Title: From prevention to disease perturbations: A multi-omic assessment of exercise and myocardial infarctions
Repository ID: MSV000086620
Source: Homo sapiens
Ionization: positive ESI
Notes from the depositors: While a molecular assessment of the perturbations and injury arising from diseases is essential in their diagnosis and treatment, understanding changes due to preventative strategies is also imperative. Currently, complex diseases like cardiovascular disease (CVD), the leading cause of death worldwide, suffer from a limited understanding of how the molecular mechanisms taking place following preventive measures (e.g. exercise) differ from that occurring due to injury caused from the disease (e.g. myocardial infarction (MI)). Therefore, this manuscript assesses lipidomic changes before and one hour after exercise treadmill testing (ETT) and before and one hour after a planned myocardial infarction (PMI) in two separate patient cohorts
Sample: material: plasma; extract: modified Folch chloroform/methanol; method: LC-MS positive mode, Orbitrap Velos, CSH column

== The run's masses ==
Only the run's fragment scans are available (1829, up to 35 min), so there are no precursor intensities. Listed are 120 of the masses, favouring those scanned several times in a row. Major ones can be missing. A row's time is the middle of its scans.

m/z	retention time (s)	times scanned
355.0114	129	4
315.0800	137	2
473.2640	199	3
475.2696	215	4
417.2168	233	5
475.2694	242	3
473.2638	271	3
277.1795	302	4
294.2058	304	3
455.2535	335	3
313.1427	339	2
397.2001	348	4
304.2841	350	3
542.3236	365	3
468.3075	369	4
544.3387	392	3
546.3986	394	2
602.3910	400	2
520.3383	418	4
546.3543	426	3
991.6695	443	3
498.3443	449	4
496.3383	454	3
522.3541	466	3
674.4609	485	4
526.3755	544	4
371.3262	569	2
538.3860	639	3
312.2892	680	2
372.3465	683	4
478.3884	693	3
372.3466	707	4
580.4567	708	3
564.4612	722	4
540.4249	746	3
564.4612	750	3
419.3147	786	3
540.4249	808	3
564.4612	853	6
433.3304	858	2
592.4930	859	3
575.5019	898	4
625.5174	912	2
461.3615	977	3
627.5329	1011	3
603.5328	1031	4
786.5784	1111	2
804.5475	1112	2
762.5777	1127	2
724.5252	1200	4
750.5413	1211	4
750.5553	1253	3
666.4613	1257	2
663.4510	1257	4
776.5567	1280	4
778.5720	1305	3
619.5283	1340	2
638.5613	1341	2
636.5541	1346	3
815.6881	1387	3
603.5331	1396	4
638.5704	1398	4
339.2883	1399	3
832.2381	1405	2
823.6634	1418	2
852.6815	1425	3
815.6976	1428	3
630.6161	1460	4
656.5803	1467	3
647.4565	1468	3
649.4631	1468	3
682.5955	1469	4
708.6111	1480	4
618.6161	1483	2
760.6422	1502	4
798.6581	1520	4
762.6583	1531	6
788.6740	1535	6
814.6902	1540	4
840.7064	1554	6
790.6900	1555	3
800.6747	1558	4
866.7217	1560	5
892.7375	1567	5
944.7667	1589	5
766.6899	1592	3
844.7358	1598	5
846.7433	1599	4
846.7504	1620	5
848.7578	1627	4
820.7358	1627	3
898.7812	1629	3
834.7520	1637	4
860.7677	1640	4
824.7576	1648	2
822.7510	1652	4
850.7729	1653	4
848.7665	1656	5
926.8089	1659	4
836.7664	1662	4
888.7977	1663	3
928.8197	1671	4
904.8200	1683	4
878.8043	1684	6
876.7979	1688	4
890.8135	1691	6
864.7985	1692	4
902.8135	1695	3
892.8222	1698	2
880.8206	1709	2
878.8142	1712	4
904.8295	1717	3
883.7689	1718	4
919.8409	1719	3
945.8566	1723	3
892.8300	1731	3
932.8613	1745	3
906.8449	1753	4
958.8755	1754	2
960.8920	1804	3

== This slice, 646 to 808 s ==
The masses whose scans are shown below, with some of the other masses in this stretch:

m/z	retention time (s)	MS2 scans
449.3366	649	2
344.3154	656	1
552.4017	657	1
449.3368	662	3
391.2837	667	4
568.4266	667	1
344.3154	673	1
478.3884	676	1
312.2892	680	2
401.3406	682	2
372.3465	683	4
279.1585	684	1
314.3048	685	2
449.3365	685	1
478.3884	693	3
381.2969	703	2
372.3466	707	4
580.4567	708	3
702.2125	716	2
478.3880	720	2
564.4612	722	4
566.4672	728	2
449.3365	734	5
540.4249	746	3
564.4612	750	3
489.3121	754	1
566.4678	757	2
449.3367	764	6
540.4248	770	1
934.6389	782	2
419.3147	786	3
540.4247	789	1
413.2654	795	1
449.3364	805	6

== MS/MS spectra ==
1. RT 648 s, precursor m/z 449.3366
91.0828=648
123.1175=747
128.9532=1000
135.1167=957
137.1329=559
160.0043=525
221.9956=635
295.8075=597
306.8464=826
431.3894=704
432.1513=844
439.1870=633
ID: Tentative composition C26H45N2O4+. This scan alone may not settle the call.

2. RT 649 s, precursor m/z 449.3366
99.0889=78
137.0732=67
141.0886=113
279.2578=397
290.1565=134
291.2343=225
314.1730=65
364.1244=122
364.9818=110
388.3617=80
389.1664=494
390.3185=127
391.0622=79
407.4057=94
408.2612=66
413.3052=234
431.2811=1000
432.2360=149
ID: Tentative composition C26H45N2O4+. This scan alone may not settle the call. Some main peaks are unassigned, so the spectrum may be mixed.

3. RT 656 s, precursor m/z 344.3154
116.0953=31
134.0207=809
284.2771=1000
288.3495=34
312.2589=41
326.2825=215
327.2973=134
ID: Tentative composition C20H42NO3+. This scan alone may not settle the call.

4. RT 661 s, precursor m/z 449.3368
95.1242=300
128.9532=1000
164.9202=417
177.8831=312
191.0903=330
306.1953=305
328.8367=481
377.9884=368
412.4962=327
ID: Tentative composition C26H45N2O4+. This scan alone may not settle the call.

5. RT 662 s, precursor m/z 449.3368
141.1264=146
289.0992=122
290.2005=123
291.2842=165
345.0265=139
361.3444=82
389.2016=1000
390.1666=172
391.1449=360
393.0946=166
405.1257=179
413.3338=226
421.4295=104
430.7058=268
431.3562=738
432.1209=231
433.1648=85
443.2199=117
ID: Tentative composition C26H45N2O4+. This scan alone may not settle the call. Some main peaks are unassigned, so the spectrum may be mixed.

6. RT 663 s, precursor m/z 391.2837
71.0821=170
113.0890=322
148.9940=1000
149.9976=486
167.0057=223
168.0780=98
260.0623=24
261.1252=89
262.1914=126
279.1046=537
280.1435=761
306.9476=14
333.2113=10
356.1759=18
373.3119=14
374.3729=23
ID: Ion formula C24H39O4+; adduct and structure open. This scan alone may not settle the call. Some main peaks are unassigned, so the spectrum may be mixed.

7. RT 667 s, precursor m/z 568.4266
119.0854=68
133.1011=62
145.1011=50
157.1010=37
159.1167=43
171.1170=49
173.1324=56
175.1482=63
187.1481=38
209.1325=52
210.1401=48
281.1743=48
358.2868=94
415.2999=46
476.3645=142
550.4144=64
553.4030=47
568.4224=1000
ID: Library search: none. Tentative formulas, best first: C36H59NO2P+ 0.28. By mass alone: 173.1324 C13H17+, 171.1170 C13H15+, 159.1167 C12H15+, 157.1010 C12H13+, 145.1011 C11H13+, 133.1011 C10H13+, 119.0854 C9H11+.

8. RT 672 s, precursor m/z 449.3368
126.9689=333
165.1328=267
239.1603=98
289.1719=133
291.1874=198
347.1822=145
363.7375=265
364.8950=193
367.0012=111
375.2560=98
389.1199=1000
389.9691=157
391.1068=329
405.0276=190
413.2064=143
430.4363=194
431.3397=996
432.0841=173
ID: Tentative composition C26H45N2O4+. This scan alone may not settle the call. Some main peaks are unassigned, so the spectrum may be mixed.

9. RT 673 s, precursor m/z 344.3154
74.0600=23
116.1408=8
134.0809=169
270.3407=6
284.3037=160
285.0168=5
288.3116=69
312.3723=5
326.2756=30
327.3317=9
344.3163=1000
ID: C20H42NO3+; most likely C20H41NO3 as [M+H]+. No structure assigned.

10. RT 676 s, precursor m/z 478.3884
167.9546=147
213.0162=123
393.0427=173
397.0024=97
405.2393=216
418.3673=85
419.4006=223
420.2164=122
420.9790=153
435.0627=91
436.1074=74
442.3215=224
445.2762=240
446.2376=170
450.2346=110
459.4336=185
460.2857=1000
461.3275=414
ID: Tentative composition C29H52NO4+. This scan alone may not settle the call. Some main peaks are unassigned, so the spectrum may be mixed.

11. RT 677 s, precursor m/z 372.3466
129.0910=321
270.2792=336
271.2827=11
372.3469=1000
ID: Ion formula C22H46NO3+; adduct and structure open. This scan alone may not settle the call. (p = 0.91).
Fragment ions:
372.3469 precursor
270.2792 C17H36NO+
129.0910 C7H13O2+

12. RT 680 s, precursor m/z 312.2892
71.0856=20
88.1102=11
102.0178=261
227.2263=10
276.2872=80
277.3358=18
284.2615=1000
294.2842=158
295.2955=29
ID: Tentative composition C19H38NO2+. Some main peaks are unassigned, so the spectrum may be mixed.

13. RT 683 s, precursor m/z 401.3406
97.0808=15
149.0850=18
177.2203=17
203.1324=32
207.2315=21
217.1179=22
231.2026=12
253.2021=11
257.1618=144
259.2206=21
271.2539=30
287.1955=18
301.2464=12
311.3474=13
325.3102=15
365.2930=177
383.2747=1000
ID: Ion formula C27H45O2+; adduct and structure open. This scan alone may not settle the call. Some main peaks are unassigned, so the spectrum may be mixed.

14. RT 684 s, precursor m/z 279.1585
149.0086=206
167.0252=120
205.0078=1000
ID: Ion formula C16H23O4+; adduct and structure open. This scan alone may not settle the call. Some main peaks are unassigned, so the spectrum may be mixed.

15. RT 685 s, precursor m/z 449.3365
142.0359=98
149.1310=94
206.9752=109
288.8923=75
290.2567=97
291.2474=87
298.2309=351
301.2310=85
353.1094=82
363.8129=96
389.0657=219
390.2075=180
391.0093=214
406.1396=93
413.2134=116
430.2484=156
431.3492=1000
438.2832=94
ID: Tentative composition C26H45N2O4+. This scan alone may not settle the call. Some main peaks are unassigned, so the spectrum may be mixed.

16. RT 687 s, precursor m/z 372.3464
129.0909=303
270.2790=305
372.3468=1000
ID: Ion formula C22H46NO3+; adduct and structure open. This scan alone may not settle the call. (p = 0.92).
Fragment ions:
372.3468 precursor
270.2790 C17H36NO+
129.0909 C7H13O2+

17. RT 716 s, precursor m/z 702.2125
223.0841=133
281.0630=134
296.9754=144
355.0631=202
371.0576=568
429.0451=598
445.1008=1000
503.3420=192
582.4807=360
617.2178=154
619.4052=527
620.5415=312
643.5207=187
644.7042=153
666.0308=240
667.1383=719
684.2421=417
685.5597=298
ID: Reads as siloxane background ion. This scan alone may not settle the call. (p = 0.93)

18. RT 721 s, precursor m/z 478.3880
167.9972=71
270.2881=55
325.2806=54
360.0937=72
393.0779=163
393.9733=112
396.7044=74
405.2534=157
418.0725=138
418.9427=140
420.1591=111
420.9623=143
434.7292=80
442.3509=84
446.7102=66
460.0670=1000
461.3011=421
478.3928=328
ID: Tentative composition C29H52NO4+. This scan alone may not settle the call. Some main peaks are unassigned, so the spectrum may be mixed.

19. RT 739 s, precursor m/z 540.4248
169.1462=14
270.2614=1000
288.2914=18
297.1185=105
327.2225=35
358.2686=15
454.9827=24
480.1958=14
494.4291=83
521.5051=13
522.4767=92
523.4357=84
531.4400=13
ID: Tentative composition C31H58NO6+. This scan alone may not settle the call. Some main peaks are unassigned, so the spectrum may be mixed.

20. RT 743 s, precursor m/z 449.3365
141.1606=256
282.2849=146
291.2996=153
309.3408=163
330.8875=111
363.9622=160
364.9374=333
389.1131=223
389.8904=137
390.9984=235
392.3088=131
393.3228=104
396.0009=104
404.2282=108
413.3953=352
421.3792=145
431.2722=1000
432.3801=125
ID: Tentative composition C26H45N2O4+. This scan alone may not settle the call. Some main peaks are unassigned, so the spectrum may be mixed.

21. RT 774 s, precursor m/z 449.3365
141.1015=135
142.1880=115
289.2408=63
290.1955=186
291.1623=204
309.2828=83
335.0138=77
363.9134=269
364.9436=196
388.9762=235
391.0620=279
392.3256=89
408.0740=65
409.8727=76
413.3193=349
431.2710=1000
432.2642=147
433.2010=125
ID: Tentative composition C26H45N2O4+. This scan alone may not settle the call. Some main peaks are unassigned, so the spectrum may be mixed.

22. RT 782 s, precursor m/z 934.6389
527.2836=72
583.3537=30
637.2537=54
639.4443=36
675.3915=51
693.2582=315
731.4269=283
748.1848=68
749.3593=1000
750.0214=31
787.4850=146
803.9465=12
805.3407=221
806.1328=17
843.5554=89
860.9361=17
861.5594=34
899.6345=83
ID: Tentative composition C56H88NO10+. This scan alone may not settle the call. Some main peaks are unassigned, so the spectrum may be mixed.

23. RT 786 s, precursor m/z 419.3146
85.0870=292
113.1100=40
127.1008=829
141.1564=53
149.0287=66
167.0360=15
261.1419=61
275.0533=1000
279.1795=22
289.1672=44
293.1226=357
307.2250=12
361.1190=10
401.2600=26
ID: Tentative composition C26H43O4+. This scan alone may not settle the call. Some main peaks are unassigned, so the spectrum may be mixed.

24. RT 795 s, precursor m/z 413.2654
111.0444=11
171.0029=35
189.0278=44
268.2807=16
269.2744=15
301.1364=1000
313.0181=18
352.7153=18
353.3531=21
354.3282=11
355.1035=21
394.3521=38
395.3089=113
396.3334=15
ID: C24H38NaO4+; most likely C24H38O4 as [M+Na]+. No structure assigned.

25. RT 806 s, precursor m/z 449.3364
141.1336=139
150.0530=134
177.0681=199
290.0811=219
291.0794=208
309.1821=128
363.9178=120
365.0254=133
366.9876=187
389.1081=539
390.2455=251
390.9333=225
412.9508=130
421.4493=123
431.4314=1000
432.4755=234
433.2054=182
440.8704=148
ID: Tentative composition C26H45N2O4+. This scan alone may not settle the call. Some main peaks are unassigned, so the spectrum may be mixed.

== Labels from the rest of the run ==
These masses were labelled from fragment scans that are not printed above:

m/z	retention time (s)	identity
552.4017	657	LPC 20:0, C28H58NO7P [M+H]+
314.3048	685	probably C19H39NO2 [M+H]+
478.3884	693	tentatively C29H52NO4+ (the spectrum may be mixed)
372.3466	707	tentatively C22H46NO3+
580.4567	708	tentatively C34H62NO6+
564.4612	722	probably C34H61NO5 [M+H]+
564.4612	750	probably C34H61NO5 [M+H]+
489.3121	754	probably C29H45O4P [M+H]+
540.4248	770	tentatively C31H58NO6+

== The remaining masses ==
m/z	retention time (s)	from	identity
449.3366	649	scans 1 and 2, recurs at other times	tentatively C26H45N2O4+ (perhaps background, or a peak's tail)
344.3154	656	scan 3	tentatively C20H42NO3+
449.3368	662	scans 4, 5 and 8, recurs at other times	tentatively C26H45N2O4+ (perhaps background, or a peak's tail)
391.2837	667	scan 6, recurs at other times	probably C24H39O4+ (the spectrum may be mixed) (perhaps background, or a peak's tail)
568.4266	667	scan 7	unknown
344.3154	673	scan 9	probably C20H41NO3 [M+H]+
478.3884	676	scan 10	tentatively C29H52NO4+ (the spectrum may be mixed)
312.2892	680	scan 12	tentatively C19H38NO2+ (the spectrum may be mixed)
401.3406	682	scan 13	probably C27H45O2+ (the spectrum may be mixed)
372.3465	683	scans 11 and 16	probably C22H46NO3+
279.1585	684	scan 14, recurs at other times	probably C16H23O4+ (the spectrum may be mixed) (perhaps background, or a peak's tail)
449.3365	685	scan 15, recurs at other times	tentatively C26H45N2O4+ (the spectrum may be mixed) (perhaps background, or a peak's tail)
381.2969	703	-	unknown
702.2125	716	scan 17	probably a siloxane background ion
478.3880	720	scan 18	tentatively C29H52NO4+ (the spectrum may be mixed)
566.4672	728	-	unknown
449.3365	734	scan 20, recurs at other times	tentatively C26H45N2O4+ (the spectrum may be mixed) (perhaps background, or a peak's tail)
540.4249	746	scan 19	tentatively C31H58NO6+ (the spectrum may be mixed)
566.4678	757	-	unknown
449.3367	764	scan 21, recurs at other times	tentatively C26H45N2O4+ (the spectrum may be mixed) (perhaps background, or a peak's tail)
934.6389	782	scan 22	tentatively C56H88NO10+ (the spectrum may be mixed)
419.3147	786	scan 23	tentatively C26H43O4+ (the spectrum may be mixed)
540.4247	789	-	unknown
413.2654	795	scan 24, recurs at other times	probably C24H38O4 [M+Na]+ (perhaps background, or a peak's tail)
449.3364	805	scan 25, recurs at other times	tentatively C26H45N2O4+ (the spectrum may be mixed) (perhaps background, or a peak's tail)